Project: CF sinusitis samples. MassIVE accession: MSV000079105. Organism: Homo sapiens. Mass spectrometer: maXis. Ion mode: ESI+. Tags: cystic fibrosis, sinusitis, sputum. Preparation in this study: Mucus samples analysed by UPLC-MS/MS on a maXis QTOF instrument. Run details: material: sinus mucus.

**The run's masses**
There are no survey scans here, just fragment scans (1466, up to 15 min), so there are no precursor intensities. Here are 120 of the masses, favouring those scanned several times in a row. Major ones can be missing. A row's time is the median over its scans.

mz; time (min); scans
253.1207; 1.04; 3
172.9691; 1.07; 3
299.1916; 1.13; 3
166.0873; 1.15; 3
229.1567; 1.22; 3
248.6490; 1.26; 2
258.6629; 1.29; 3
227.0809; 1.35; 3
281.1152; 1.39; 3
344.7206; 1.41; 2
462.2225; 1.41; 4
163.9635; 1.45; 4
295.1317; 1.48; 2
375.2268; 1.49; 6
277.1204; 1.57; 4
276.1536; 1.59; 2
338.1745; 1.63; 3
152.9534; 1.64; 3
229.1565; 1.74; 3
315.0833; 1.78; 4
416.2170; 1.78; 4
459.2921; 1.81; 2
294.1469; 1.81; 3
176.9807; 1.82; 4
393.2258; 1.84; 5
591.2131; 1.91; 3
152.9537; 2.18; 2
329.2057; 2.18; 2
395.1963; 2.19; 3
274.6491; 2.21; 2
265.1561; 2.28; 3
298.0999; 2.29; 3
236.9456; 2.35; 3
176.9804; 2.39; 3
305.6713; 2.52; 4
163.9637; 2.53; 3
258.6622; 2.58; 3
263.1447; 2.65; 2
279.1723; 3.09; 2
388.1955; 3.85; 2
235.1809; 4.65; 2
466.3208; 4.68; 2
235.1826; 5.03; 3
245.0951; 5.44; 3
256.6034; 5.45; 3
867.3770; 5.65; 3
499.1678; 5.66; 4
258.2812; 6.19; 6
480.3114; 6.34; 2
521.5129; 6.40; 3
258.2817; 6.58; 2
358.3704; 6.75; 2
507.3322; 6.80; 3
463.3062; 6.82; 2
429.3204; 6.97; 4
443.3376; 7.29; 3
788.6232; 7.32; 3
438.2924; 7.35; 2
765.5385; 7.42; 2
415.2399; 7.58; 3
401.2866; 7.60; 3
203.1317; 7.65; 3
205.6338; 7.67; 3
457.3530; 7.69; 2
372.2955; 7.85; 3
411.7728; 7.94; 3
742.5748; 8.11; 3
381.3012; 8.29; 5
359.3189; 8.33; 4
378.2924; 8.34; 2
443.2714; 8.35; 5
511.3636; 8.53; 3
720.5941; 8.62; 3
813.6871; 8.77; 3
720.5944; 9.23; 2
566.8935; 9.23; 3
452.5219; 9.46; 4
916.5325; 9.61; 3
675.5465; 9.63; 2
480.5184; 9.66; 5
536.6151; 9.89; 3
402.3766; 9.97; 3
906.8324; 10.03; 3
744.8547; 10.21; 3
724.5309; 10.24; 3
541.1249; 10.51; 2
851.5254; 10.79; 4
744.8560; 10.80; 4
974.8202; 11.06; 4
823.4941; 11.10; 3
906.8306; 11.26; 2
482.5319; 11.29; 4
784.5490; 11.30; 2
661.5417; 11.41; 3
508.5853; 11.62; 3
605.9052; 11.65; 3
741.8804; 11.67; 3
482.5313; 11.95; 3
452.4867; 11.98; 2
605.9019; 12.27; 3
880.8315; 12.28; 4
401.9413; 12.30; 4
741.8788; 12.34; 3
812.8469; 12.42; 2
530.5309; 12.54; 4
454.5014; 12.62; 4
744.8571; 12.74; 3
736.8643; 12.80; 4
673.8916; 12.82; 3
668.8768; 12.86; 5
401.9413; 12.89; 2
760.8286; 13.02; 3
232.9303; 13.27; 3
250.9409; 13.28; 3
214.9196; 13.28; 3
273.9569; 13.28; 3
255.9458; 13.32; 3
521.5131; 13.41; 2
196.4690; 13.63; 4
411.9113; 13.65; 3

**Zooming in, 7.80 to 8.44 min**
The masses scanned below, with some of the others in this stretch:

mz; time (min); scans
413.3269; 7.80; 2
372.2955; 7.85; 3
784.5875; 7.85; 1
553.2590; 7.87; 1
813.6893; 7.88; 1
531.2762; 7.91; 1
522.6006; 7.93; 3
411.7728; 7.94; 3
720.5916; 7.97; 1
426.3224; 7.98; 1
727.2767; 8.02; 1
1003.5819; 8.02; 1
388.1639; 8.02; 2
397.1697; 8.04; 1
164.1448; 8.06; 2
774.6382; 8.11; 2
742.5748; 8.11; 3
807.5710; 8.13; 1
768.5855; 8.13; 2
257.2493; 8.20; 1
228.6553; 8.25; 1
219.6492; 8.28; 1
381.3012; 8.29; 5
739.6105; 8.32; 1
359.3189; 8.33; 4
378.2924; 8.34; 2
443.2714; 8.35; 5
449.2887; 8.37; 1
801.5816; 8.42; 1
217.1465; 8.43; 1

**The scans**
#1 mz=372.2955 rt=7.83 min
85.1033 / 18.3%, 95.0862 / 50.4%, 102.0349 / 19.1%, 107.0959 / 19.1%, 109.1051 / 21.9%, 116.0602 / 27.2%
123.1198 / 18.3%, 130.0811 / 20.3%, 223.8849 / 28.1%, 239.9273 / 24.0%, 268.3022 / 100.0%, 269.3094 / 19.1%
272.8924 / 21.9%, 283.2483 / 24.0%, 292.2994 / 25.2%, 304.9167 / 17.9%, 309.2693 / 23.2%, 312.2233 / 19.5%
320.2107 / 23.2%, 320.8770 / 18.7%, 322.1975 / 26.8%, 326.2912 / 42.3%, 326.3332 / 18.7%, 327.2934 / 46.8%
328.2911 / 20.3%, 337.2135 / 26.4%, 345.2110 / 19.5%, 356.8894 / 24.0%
No confident match or formula.

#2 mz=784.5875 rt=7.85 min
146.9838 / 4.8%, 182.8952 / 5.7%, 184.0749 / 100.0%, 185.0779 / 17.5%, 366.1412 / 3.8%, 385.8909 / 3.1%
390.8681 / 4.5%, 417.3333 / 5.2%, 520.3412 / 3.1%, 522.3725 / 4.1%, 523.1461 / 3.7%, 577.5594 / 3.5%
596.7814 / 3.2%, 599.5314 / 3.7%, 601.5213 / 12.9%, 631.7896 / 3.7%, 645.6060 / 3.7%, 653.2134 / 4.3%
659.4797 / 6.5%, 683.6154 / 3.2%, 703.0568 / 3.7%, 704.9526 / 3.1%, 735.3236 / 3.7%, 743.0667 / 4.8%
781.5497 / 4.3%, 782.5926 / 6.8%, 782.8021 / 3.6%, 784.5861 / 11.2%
Likely formula C44H82NO8P ([M+H]+, ion C44H83NO8P+). Estimated probability 0.74. Likely class: Glycerophospholipids.
Peaks: 784.5861 C44H83NO8P+ precursor; 601.5213 C39H69O4+ (loss of C5H14NO4P); 522.3725 C30H53NO4P+; 184.0749 C5H15NO4P+

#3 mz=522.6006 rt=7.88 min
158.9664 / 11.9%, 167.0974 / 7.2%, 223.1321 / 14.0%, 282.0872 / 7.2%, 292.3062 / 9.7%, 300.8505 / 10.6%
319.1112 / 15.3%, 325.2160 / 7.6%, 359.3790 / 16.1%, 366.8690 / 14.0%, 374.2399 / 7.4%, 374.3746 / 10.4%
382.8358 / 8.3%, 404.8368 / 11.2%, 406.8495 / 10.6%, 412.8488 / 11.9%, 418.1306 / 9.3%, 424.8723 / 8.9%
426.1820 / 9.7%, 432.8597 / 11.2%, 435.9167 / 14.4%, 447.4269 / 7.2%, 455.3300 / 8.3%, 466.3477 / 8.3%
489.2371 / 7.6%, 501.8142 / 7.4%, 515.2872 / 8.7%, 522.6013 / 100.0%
Tentative composition C36H76N+. Much of the strong signal is not assigned to this ion.

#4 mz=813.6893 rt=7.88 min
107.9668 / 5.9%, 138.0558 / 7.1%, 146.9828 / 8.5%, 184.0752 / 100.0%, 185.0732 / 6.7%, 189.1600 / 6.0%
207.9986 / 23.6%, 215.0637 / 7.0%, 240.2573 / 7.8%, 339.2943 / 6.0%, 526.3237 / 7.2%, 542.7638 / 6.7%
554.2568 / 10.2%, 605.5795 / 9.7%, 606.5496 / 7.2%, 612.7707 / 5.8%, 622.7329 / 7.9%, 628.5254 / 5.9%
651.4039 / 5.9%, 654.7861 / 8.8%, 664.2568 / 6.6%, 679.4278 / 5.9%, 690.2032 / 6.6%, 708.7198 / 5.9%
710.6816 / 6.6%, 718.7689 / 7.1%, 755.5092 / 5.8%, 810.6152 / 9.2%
Likely the lipid SM 42:2;O2 (C47H93N2O6P, [M+H]+). Estimated probability 0.74.
Peaks: 189.1600 C9H21N2O2+; 184.0752 C5H15NO4P+; 138.0558 C7H8NO2+

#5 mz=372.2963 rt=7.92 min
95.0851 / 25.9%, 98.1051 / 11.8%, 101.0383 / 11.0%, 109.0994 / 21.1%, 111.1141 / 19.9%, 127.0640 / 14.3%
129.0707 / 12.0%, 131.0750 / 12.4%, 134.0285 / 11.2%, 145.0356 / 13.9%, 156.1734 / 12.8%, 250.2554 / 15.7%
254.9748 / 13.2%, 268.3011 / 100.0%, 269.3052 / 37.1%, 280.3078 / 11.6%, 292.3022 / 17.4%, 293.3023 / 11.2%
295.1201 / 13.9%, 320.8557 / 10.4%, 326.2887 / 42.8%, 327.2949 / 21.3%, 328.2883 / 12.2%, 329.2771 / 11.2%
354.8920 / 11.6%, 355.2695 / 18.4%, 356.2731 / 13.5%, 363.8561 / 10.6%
Tentative composition C21H42NO2S+. Estimated probability 0.57.
Ranked candidates for C21H41NO2S [M+H]+: 0.13 2-(octadec-9-enylamino)-3-sulfanylpropanoic acid, CCCCCCCCC=CCCCCCCCCNC(CS)C(=O)O; 0.87 something else
Peaks: 355.2695 C21H39O2S+ (loss of NH3); 326.2887 C20H40NS+ (loss of CH2O2); 292.3022 C20H38N+ (loss of CH4O2S); 268.3011 C18H38N+ (loss of C3H4O2S); 250.2554 C17H32N+ (loss of C4H10O2S); 134.0285 C4H8NO2S+; 129.0707 C10H9+; 101.0383 C8H5+; 95.0851 C7H11+

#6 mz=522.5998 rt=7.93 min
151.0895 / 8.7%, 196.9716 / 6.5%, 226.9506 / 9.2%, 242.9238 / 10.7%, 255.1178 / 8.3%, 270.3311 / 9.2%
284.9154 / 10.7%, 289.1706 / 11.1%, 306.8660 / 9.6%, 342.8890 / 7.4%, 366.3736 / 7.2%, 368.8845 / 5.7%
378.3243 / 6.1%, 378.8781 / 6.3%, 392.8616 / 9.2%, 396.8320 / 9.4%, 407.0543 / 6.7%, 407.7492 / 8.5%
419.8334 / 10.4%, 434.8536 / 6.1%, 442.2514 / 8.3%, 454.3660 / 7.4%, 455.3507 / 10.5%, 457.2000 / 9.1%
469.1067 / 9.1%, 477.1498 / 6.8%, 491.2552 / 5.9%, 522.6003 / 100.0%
Tentative composition C36H76N+. This scan alone may not settle the call.

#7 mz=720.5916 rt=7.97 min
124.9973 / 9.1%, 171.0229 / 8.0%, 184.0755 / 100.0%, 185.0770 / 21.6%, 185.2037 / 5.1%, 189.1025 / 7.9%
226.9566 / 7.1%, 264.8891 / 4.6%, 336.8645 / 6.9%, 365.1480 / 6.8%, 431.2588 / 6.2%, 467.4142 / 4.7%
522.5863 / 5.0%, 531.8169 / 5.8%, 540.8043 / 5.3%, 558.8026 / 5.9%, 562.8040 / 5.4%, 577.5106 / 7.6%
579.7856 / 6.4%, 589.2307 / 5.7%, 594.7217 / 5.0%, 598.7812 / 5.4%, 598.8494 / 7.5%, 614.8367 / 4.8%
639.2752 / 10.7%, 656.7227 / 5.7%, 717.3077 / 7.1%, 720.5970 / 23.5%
ether phosphatidylcholine; PC O-32:0; C40H82NO7P; [M+H]+.
Peaks: 720.5970 C40H83NO7P+ precursor; 467.4142 C29H55O4+

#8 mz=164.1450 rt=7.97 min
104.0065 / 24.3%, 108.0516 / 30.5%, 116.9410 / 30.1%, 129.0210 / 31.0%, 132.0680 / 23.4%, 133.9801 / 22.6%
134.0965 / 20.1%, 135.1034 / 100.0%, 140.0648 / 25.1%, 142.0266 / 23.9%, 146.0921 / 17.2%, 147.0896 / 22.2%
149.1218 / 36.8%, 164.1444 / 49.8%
Tentative composition C11H18N+. Much of the strong signal is not assigned to this ion.

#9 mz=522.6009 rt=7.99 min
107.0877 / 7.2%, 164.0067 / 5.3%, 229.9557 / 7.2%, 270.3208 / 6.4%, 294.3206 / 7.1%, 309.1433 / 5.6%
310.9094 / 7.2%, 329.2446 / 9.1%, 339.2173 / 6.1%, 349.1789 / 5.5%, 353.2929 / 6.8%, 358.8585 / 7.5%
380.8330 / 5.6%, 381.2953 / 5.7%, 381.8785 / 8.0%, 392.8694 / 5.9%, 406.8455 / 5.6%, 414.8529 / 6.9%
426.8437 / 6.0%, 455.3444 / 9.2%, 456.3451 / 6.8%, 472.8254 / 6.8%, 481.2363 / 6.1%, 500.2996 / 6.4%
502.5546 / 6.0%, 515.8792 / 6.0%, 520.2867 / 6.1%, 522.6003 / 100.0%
Tentative composition C36H76N+. This scan alone may not settle the call.

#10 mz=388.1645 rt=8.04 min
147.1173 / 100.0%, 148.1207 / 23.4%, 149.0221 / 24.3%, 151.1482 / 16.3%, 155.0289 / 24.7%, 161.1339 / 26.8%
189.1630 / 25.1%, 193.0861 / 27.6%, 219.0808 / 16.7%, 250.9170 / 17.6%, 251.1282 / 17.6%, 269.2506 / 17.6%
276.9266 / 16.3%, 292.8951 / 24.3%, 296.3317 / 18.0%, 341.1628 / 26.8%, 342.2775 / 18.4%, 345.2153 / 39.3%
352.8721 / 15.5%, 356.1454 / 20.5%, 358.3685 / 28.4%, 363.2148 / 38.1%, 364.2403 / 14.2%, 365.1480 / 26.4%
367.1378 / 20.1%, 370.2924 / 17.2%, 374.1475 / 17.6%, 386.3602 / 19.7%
Unknown.

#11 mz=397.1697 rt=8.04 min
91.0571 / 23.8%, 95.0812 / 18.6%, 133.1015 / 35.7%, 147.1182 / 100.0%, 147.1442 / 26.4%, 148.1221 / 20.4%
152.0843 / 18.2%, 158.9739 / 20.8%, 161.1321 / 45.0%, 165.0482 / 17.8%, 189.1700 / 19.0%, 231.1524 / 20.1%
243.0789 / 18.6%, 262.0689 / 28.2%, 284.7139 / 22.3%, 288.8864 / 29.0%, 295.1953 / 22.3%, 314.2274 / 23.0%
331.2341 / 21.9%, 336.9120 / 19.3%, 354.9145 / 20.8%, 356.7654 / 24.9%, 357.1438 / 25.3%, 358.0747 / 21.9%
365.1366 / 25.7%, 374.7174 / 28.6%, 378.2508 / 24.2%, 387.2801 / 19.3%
Unassigned.

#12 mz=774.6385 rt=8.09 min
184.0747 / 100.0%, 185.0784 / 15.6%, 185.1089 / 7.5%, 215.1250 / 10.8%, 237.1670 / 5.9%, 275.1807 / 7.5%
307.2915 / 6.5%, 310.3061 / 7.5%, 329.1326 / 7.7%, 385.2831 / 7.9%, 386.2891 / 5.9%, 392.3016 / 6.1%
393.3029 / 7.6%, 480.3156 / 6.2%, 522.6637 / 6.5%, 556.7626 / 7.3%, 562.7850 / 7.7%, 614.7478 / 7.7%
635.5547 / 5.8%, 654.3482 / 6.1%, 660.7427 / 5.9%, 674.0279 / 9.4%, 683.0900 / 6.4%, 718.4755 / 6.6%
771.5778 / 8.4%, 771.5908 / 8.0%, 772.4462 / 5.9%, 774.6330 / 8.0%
Level 3: PC O-36:1 | C44H88NO7P | [M+H]+.
Peaks: 774.6330 C44H89NO7P+ precursor; 393.3029 C24H41O4+; 275.1807 C21H23+; 184.0747 C5H15NO4P+

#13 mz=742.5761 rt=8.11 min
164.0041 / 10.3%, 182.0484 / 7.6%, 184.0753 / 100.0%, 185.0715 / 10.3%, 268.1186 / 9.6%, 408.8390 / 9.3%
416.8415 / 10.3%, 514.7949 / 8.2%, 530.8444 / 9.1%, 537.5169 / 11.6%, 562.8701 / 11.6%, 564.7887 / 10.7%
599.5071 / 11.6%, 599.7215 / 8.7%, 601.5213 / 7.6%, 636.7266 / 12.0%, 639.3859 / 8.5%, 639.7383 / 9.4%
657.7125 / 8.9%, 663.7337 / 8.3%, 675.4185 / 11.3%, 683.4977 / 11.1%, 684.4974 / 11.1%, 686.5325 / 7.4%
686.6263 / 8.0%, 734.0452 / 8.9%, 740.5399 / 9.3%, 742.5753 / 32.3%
Composition C40H82NNaO7P+; not identified further. Estimated probability 0.92. Likely class: Glycerophospholipids. This ion alone may not settle the call.
Peaks: 742.5753 C40H82NNaO7P+ precursor; 684.4974 C36H72NNaO7P+ (loss of C4H10); 184.0753 C5H15NO4P+

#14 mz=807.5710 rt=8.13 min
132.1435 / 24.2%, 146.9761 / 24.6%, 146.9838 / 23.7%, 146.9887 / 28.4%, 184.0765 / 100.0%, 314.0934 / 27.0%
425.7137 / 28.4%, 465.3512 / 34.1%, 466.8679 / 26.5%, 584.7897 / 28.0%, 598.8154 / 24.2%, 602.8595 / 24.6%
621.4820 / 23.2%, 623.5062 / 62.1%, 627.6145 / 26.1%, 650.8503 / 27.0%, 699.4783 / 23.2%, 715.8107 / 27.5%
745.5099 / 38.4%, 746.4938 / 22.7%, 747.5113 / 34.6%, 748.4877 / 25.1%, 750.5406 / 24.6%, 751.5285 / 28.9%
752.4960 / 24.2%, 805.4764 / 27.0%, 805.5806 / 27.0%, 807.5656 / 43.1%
Tentative composition C45H80N2O8P+.

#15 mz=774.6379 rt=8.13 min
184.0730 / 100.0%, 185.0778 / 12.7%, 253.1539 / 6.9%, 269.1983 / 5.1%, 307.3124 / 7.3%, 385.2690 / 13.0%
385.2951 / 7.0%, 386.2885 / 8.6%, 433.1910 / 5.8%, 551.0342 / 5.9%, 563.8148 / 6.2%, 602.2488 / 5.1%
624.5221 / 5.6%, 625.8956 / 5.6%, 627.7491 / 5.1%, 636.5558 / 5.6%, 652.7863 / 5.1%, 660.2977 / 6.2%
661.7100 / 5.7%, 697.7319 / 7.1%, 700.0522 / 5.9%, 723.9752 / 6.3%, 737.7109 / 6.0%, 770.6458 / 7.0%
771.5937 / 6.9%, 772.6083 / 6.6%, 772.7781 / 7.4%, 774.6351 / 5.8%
Tentative composition C44H89NO7P+. This scan alone may not settle the call. Estimated probability 0.72.

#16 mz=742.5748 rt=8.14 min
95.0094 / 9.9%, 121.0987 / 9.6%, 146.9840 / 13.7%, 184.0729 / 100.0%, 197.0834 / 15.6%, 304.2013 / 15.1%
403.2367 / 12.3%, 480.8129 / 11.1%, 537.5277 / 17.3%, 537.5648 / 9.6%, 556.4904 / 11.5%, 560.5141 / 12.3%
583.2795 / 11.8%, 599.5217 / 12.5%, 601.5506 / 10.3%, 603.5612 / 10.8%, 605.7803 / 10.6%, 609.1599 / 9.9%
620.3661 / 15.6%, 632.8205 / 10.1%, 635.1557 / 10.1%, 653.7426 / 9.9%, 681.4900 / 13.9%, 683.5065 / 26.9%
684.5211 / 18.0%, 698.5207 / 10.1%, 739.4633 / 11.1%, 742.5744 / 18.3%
Tentative composition C40H82NNaO7P+. This ion alone may not settle the call.

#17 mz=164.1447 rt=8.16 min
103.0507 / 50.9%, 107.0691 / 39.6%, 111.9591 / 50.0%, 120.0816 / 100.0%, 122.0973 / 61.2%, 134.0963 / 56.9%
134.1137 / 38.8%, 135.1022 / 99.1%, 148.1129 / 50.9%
Likely formula C11H17N ([M+H]+, ion C11H18N+). Much of the strong signal is not assigned to this ion.

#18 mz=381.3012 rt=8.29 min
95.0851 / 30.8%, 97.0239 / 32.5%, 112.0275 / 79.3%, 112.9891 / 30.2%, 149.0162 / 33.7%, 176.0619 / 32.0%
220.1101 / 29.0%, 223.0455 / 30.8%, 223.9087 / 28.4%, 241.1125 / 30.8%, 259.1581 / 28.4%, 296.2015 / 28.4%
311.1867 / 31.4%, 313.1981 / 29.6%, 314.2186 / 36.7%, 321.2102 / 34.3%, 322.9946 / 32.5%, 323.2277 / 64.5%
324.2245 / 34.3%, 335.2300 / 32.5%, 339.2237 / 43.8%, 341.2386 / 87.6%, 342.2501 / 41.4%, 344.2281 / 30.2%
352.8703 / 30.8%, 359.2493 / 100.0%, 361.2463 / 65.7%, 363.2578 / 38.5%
Composition C21H42NaO4+; not identified further. This ion alone may not settle the call. Much of the strong signal is not assigned to this ion.

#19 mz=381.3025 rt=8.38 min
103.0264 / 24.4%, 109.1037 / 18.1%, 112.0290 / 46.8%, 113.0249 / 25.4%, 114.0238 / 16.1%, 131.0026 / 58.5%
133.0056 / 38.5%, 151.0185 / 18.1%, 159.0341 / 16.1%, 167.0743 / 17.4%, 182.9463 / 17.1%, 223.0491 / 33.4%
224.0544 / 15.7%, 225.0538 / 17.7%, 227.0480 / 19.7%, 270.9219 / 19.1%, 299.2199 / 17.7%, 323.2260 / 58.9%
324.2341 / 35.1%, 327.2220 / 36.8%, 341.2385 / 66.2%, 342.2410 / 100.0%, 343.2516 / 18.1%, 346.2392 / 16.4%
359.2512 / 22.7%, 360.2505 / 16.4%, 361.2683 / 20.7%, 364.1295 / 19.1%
Tentative composition C21H42NaO4+. This ion alone may not settle the call. Much of the strong signal is not assigned to this ion.

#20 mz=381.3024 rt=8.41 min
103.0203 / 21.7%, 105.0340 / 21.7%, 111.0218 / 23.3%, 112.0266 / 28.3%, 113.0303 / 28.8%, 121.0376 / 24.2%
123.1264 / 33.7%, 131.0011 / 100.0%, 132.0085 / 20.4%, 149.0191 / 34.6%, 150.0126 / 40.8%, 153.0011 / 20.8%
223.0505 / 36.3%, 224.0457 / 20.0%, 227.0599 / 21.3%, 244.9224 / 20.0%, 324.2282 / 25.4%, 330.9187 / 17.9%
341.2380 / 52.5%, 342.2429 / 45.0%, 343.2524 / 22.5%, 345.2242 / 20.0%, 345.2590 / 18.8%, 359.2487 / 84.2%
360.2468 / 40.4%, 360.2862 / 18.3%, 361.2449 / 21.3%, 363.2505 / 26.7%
Tentative composition C21H42NaO4+. This ion alone may not settle the call. Much of the strong signal is not assigned to this ion.

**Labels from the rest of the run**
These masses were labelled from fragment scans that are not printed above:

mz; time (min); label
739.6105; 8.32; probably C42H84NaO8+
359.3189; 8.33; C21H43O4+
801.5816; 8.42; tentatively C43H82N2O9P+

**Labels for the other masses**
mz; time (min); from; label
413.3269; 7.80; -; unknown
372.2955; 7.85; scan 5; tentatively C21H42NO2S+
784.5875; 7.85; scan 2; probably C44H82NO8P [M+H]+
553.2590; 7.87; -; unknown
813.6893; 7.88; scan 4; likely SM 42:2;O2, C47H93N2O6P [M+H]+
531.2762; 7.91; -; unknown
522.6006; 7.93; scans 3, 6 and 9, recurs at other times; tentatively C36H76N+ (the spectrum may be mixed) (perhaps background, or a peak's tail)
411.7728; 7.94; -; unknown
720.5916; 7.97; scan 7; PC O-32:0, C40H82NO7P [M+H]+
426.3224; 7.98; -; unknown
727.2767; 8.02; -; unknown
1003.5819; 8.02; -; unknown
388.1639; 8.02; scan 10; unknown
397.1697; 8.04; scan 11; unknown
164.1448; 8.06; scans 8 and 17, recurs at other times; probably C11H17N [M+H]+ (the spectrum may be mixed) (perhaps background, or a peak's tail)
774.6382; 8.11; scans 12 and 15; PC O-36:1, C44H88NO7P [M+H]+
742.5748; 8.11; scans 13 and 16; probably C40H82NNaO7P+
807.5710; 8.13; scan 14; tentatively C45H80N2O8P+
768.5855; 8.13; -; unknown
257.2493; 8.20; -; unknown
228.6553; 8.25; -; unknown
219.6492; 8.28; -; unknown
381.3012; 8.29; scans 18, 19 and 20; probably C21H42NaO4+ (the spectrum may be mixed)
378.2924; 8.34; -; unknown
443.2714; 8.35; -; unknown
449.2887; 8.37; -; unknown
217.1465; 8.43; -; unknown